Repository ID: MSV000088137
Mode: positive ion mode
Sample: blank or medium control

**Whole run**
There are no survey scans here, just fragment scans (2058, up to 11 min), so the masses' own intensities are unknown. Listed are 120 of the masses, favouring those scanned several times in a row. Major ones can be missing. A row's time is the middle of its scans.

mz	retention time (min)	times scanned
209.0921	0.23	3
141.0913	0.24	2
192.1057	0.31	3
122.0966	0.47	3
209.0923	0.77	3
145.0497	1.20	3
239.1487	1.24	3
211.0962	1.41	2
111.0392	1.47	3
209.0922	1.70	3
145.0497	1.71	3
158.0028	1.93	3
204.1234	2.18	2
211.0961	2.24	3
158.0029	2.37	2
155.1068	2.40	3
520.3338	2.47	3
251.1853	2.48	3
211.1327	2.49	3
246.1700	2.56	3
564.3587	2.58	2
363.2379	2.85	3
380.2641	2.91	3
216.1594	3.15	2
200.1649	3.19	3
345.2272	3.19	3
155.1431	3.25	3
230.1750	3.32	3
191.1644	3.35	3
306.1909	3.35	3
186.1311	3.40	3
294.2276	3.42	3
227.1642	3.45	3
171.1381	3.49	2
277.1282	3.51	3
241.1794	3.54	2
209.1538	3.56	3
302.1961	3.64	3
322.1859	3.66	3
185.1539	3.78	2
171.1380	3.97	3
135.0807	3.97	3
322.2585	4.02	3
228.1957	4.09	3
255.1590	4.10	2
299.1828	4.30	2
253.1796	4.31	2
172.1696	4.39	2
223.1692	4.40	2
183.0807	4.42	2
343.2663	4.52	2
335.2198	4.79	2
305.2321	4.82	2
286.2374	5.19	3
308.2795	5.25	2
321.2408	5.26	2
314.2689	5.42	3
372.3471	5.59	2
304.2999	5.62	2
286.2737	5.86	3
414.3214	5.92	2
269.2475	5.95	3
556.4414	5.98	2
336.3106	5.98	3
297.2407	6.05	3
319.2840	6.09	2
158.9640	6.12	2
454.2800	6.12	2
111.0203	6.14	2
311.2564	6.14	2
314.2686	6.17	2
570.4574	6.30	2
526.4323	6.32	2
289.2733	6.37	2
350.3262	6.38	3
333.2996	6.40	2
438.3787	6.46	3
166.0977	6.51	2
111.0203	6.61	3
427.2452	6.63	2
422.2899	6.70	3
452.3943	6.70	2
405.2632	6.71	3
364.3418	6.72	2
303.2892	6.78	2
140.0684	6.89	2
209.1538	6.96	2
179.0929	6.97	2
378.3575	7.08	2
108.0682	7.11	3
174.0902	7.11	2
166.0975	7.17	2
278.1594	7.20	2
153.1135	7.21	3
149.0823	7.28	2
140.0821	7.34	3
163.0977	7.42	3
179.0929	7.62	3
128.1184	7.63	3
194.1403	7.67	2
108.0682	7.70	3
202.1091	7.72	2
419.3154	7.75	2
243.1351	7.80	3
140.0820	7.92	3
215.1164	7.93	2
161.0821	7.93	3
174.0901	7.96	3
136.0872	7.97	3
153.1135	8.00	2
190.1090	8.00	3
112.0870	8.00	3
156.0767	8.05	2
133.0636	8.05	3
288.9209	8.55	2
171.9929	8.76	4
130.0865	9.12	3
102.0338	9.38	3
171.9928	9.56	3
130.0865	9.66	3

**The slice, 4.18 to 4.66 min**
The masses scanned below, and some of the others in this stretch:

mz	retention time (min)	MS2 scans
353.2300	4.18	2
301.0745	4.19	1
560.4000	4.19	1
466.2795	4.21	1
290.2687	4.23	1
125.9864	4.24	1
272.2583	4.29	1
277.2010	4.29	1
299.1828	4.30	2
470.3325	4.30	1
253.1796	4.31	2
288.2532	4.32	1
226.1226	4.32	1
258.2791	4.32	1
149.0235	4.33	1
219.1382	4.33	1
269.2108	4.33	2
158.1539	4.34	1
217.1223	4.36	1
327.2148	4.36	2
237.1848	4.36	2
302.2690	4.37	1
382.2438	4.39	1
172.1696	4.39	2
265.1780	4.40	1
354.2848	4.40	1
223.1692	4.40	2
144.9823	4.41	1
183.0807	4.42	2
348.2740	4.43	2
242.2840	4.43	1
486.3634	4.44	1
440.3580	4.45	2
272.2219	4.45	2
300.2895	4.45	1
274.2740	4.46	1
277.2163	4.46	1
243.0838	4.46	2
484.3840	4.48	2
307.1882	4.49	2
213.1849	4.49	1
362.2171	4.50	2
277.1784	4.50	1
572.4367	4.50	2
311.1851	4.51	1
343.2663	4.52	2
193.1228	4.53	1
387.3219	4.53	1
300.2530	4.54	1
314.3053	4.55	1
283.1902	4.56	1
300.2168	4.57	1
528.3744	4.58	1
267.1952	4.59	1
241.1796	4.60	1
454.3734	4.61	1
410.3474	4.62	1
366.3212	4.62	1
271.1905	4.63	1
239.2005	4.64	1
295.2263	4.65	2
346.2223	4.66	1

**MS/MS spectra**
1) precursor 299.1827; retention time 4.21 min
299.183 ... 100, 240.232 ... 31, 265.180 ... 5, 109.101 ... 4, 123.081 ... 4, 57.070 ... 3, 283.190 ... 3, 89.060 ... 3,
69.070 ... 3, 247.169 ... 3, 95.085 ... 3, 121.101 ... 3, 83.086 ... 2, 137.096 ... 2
Ion formula C14H28NaO5+; adduct and structure open. This ion alone may not settle the call.

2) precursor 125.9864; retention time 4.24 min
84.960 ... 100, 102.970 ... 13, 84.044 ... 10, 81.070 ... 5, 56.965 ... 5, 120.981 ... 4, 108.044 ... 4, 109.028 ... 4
Likely calcium adduct ion: CaC3H4NO2+. Estimated probability 0.65.

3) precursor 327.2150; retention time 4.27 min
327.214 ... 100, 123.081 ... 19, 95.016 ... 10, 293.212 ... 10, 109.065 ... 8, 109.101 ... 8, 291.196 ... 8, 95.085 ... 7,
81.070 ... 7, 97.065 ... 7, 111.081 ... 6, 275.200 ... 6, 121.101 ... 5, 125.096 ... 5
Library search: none. No confident formula. By mass alone: 109.101 C8H13+, 109.065 C7H9O+, 97.065 C6H9O+, 95.085 C7H11+, 81.070 C6H9+.

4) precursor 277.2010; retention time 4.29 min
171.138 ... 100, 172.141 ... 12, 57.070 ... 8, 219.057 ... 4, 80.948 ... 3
Tentatively 2-[2-(2-hydroxyethoxy)ethoxy]ethyl octanoate, CCCCCCCC(=O)OCCOCCOCCO (C14H28O5, [M+H]+). Estimated probability 0.63. Likely class: Fatty Acyls.
Chance of each structure for C14H28O5 [M+H]+:
  2-[2-(2-hydroxyethoxy)ethoxy]ethyl octanoate, CCCCCCCC(=O)OCCOCCOCCO: 0.63
  not listed: 0.37

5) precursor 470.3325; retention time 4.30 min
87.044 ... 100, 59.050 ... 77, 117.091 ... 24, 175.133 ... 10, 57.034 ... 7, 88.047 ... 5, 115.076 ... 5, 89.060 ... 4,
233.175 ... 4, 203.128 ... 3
Fragment formulas: 175.133 C9H19O3+, 117.091 C6H13O2+, 115.076 C6H11O2+, 87.044 C4H7O2+, 59.050 C3H7O+, 57.034 C3H5O+. Tentative composition C22H48NO9+. Estimated probability 0.72.

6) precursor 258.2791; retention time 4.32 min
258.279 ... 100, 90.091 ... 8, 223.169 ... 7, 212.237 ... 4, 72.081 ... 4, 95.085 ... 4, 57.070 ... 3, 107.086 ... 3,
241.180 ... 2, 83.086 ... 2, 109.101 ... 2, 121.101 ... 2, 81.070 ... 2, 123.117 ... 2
Assigned ions: 212.237 C14H30N+, 95.085 C7H11+, 90.091 C4H12NO+, 83.086 C6H11+, 72.081 C4H10N+, 57.070 C4H9+. C16H36NO+; most likely C16H36NO as [M]+. No structure assigned. Estimated probability 0.76.
Chance of each structure for C16H36NO [M]+:
  dodecyl-(2-hydroxyethyl)-dimethylazanium, CCCCCCCCCCCC[N+](C)(C)CCO: 0.50
  not listed: 0.50

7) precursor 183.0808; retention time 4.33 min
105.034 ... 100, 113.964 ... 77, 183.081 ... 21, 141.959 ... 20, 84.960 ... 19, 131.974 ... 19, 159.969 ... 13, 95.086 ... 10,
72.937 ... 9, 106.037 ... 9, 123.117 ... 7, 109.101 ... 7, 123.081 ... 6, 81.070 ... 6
C13H10O, seen as [M+H]+; assigned to Benzophenone, O=C(c1ccccc1)c1ccccc1. Some main peaks are unassigned, so the spectrum may be mixed.

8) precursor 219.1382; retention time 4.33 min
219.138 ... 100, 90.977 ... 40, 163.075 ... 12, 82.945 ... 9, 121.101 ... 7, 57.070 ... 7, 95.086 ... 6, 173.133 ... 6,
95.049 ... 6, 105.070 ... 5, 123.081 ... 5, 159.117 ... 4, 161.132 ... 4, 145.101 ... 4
Assigned product ions: 163.075 C10H11O2+, 121.101 C9H13+, 57.070 C4H9+. Ion formula C14H19O2+; adduct and structure open. Estimated probability 0.98.

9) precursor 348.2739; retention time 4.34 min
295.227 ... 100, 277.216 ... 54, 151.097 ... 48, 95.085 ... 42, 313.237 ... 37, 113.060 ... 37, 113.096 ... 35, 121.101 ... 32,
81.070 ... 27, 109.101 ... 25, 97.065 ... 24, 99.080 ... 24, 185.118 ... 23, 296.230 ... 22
Tentatively the lipid FA 18:1;O3 (C18H34O5, [M+NH4]+). Estimated probability 0.54.

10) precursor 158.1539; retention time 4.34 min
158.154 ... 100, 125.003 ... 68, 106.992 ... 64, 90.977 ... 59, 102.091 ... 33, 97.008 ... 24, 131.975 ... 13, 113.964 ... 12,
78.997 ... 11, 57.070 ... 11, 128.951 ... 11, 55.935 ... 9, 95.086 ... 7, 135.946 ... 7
Fragment formulas: 102.091 C5H12NO+, 95.086 C7H11+, 57.070 C4H9+. Ion formula C9H20NO+; adduct and structure open. Some main peaks are unassigned, so the spectrum may be mixed.

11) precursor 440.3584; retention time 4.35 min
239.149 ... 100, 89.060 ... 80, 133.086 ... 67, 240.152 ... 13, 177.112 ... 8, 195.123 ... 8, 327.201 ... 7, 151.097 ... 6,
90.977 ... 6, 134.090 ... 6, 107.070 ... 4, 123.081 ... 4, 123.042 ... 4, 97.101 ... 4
Fragment formulas: 239.149 C10H23O6+, 195.123 C8H19O5+, 177.112 C8H17O4+, 151.097 C6H15O4+, 133.086 C6H13O3+, 89.060 C4H9O2+. C22H50NO7+; most likely C22H46O7 as [M+NH4]+. No structure assigned. Estimated probability 0.93.
Chance of each structure for C22H46O7 [M+NH4]+:
  OCCCCCCCCCCCCOCCOCCOCCOCCOCCO: 0.21
  CCCCCCCCCCC(O)COCCOCCOCCOCCOCCO: 0.05
  not listed: 0.74

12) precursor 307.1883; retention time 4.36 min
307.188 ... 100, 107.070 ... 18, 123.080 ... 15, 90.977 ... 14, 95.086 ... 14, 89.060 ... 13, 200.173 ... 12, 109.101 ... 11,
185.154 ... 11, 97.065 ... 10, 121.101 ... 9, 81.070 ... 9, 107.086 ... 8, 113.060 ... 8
Tentative composition C16H28NaO4+. This ion alone may not settle the call. Estimated probability 0.58.

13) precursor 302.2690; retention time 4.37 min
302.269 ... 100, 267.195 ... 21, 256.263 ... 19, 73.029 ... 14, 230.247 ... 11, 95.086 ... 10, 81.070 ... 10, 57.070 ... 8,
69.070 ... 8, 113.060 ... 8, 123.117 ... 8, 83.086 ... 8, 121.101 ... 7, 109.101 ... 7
Fragments: 256.263 C16H34NO+, 230.247 C14H32NO+, 95.086 C7H11+, 81.070 C6H9+, 73.029 C3H5O2+, 57.070 C4H9+. Tentative composition C17H36NO3+. Estimated probability 0.79.

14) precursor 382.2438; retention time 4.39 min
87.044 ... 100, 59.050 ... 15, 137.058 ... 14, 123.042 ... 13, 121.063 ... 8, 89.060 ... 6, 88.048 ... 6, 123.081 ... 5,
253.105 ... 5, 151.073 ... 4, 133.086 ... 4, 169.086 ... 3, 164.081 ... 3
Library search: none. Candidate ion formulas, none certain: C17H36NO8+ 0.11. By mass alone: 89.060 C4H9O2+, 87.044 C4H7O2+, 59.050 C3H7O+.

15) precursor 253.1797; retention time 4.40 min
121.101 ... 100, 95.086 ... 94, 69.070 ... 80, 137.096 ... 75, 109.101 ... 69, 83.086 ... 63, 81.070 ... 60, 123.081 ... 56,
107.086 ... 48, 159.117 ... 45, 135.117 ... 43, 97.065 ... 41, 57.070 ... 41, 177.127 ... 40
Fragment formulas: 137.096 C9H13O+, 121.101 C9H13+, 109.101 C8H13+, 95.086 C7H11+, 83.086 C6H11+, 69.070 C5H9+. C15H25O3+; most likely C15H24O3 as [M+H]+. No structure assigned. Estimated probability 0.78.

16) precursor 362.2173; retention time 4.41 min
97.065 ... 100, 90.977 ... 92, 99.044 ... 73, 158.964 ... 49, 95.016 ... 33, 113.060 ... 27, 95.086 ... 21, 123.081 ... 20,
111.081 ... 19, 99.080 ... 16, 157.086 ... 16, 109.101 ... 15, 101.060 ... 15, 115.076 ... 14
C17H32NO7+; most likely C17H28O7 as [M+NH4]+. No structure assigned. Estimated probability 0.74.

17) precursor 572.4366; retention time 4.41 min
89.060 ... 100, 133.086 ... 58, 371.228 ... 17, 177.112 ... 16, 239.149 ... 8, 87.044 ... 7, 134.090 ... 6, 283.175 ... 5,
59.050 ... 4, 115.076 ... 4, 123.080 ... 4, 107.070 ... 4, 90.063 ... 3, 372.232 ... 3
C28H62NO10+; most likely C28H58O10 as [M+NH4]+. No structure assigned. Estimated probability 0.95.
Chance of each structure for C28H58O10 [M+NH4]+:
  CCCCCCCCCCC(O)COCCOCCOCCOCCOCCOCCOCCOCCO: 0.19
  OCCCCCCCCCCCCOCCOCCOCCOCCOCCOCCOCCOCCO (in silico): 0.11
  not listed: 0.70

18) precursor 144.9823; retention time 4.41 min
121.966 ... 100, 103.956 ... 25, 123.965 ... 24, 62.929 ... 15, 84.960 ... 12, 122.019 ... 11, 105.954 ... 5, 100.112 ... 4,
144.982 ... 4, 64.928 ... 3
Likely inorganic or metal-containing ion. Estimated probability 0.80.

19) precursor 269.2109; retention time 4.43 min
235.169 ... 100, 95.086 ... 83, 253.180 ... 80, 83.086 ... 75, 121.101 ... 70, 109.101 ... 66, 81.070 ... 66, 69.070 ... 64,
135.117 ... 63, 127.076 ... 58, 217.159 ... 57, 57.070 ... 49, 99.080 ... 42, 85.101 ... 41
C16H29O3+; most likely C16H28O3 as [M+H]+. No structure assigned. Estimated probability 0.84.

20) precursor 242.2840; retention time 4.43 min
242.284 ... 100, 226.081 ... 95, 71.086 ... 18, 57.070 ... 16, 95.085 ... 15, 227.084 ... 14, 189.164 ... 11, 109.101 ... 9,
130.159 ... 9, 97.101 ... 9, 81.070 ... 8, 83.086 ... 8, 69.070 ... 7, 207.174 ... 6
Peaks explained: 130.159 C8H20N+, 71.086 C5H11+, 57.070 C4H9+. Tentative composition C16H36N+.

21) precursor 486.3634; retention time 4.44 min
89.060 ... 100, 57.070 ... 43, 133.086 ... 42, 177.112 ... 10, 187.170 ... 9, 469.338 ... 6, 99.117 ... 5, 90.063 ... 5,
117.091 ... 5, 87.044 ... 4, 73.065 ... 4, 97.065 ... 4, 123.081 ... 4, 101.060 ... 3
Tentatively CCCCCCCOCCOCCOCCOCCOCCOCCOCCOCCO (C23H48O9, [M+NH4]+). Estimated probability 0.52.
Chance of each structure for C23H48O9 [M+NH4]+:
  CCCCCCCOCCOCCOCCOCCOCCOCCOCCOCCO: 0.52
  CCC(C)CCCOCCOCCOCCOCCOCCOCCOCCOCCO: 0.03
  not listed: 0.45

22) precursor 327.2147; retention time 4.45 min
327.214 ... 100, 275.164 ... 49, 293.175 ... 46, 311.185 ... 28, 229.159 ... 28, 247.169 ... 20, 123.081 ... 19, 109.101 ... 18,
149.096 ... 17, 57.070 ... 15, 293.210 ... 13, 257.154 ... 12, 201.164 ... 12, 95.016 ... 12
Ion formula C16H32NaO5+; adduct and structure open. This ion alone may not settle the call.

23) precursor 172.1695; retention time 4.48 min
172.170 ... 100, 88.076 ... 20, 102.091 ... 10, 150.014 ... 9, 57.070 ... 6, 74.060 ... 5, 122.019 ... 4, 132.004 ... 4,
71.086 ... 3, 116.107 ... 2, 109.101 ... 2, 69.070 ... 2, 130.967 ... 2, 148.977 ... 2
Assigned ions: 116.107 C6H14NO+, 102.091 C5H12NO+, 88.076 C4H10NO+, 74.060 C3H8NO+, 71.086 C5H11+, 57.070 C4H9+. Tentatively Decanamide, CCCCCCCCCC(N)=O (C10H21NO, [M+H]+). Estimated probability 0.70. Likely class: Fatty Acyls.
Chance of each structure for C10H21NO [M+H]+:
  Decanamide, CCCCCCCCCC(N)=O: 0.70
  not listed: 0.30

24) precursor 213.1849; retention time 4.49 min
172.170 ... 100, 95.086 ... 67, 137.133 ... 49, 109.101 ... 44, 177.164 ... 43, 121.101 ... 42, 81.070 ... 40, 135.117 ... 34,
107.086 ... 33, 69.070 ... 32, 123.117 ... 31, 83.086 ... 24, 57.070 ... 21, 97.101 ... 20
C13H25O2+; most likely C13H24O2 as [M+H]+. No structure assigned. Estimated probability 0.98.

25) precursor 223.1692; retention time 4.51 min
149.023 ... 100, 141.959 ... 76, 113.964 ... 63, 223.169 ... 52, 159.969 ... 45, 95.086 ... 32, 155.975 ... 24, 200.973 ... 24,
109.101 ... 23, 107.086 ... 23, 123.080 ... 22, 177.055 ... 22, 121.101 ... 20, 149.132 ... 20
Fragment formulas: 149.132 C11H17+, 121.101 C9H13+, 109.101 C8H13+, 107.086 C8H11+, 95.086 C7H11+. C14H23O2+; most likely C14H22O2 as [M+H]+. No structure assigned.

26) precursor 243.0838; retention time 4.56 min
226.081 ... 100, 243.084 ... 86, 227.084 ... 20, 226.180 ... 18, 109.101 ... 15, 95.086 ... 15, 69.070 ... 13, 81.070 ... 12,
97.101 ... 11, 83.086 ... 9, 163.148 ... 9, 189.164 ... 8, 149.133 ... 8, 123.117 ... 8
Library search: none. Candidate ion formulas, none certain: C15H15OS+ 0.73; C9H16NaO6+ 0.11. Assuming C15H15OS+: peaks explained: 95.086 C7H11+, 81.070 C6H9+, 69.070 C5H9+.

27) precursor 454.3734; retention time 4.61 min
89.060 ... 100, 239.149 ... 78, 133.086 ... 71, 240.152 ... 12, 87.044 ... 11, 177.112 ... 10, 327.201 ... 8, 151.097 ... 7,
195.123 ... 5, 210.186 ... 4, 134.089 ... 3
Tentatively CCCCCCCCCCCOCCOCCOCCOCCOCCOCCO or a related isomer (C23H48O7, [M+NH4]+). Estimated probability 0.52.

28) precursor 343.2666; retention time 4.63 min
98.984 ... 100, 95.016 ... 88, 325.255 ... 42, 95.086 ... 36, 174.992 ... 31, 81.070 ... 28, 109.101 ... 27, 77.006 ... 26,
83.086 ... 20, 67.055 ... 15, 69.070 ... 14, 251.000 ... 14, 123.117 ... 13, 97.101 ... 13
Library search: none. No confident formula. Neutral losses: H2O to 325.255. By mass alone: 109.101 C8H13+, 95.086 C7H11+, 83.086 C6H11+, 81.070 C6H9+, 67.055 C5H7+.

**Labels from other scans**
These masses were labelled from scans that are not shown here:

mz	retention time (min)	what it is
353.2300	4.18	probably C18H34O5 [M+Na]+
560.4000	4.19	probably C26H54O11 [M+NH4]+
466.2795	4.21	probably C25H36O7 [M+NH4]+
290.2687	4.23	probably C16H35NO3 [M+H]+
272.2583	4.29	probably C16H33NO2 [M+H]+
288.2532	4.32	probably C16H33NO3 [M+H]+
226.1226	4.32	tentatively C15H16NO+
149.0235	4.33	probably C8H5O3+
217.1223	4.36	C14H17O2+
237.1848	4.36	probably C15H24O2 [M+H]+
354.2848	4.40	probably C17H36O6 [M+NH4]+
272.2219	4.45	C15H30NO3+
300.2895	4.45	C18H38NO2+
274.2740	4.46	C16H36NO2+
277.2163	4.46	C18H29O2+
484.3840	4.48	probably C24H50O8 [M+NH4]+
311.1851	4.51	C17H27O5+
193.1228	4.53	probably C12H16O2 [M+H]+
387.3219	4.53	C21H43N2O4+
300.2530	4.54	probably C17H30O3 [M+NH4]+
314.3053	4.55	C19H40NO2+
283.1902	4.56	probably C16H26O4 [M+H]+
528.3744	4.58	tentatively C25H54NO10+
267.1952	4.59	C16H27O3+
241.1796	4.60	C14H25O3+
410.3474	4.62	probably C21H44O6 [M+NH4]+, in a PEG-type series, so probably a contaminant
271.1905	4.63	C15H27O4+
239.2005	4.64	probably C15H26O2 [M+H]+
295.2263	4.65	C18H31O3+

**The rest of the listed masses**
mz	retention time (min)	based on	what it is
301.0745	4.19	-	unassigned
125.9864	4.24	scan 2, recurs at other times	probably a calcium adduct ion (perhaps background, or a peak's tail)
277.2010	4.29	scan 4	tentatively 2-[2-(2-hydroxyethoxy)ethoxy]ethyl octanoate, C14H28O5 [M+H]+, usually a lab contaminant
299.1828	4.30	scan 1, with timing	probably [M+Na]+ of the molecule that gives 277.2010 (tentatively 2-[2-(2-hydroxyethoxy)ethoxy]ethyl octanoate), usually a lab contaminant
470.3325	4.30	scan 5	tentatively C22H48NO9+
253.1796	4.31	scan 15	probably C15H24O3 [M+H]+
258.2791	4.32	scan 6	probably C16H36NO [M]+
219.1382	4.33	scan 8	C14H19O2+
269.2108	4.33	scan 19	probably C16H28O3 [M+H]+
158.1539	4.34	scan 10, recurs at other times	probably C9H20NO+ (the spectrum may be mixed) (perhaps background, or a peak's tail)
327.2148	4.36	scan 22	probably C16H32NaO5+
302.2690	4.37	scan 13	tentatively C17H36NO3+
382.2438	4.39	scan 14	unassigned
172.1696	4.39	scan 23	tentatively Decanamide, C10H21NO [M+H]+
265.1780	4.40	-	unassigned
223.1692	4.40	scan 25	probably C14H22O2 [M+H]+
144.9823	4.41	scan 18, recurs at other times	probably an inorganic or metal-containing ion (perhaps background, or a peak's tail)
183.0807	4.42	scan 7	likely Benzophenone, C13H10O [M+H]+ (the spectrum may be mixed), usually a lab contaminant
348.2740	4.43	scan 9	tentatively FA 18:1;O3, C18H34O5 [M+NH4]+
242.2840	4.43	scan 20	tentatively C16H36N+
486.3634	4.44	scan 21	tentatively CCCCCCCOCCOCCOCCOCCOCCOCCOCCOCCO, C23H48O9 [M+NH4]+, usually a lab contaminant
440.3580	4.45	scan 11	probably C22H46O7 [M+NH4]+
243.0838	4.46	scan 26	unassigned
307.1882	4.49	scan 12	tentatively C16H28NaO4+
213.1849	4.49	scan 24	probably C13H24O2 [M+H]+
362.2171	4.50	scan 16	probably C17H28O7 [M+NH4]+
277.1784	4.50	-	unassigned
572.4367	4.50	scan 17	probably C28H58O10 [M+NH4]+
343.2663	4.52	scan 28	unassigned
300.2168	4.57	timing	probably [M+NH4]+ of the molecule that gives 283.1902 (C16H26O4)
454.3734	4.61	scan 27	tentatively CCCCCCCCCCCOCCOCCOCCOCCOCCOCCO or an isomer, C23H48O7 [M+NH4]+, usually a lab contaminant
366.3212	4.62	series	probably a PEG-type polymer or detergent, one of a series with steps of C2H4O
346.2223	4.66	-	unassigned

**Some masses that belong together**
- At 4.29 min, 2 masses probably come from one molecule, tentatively 2-[2-(2-hydroxyethoxy)ethoxy]ethyl octanoate (C14H28O5), usually a lab contaminant: 277.2010 [M+H]+ and 299.1828 [M+Na]+.
- At 4.56 min, 2 masses probably come from one molecule, C16H26O4: 283.1902 [M+H]+ and 300.2168 [M+NH4]+.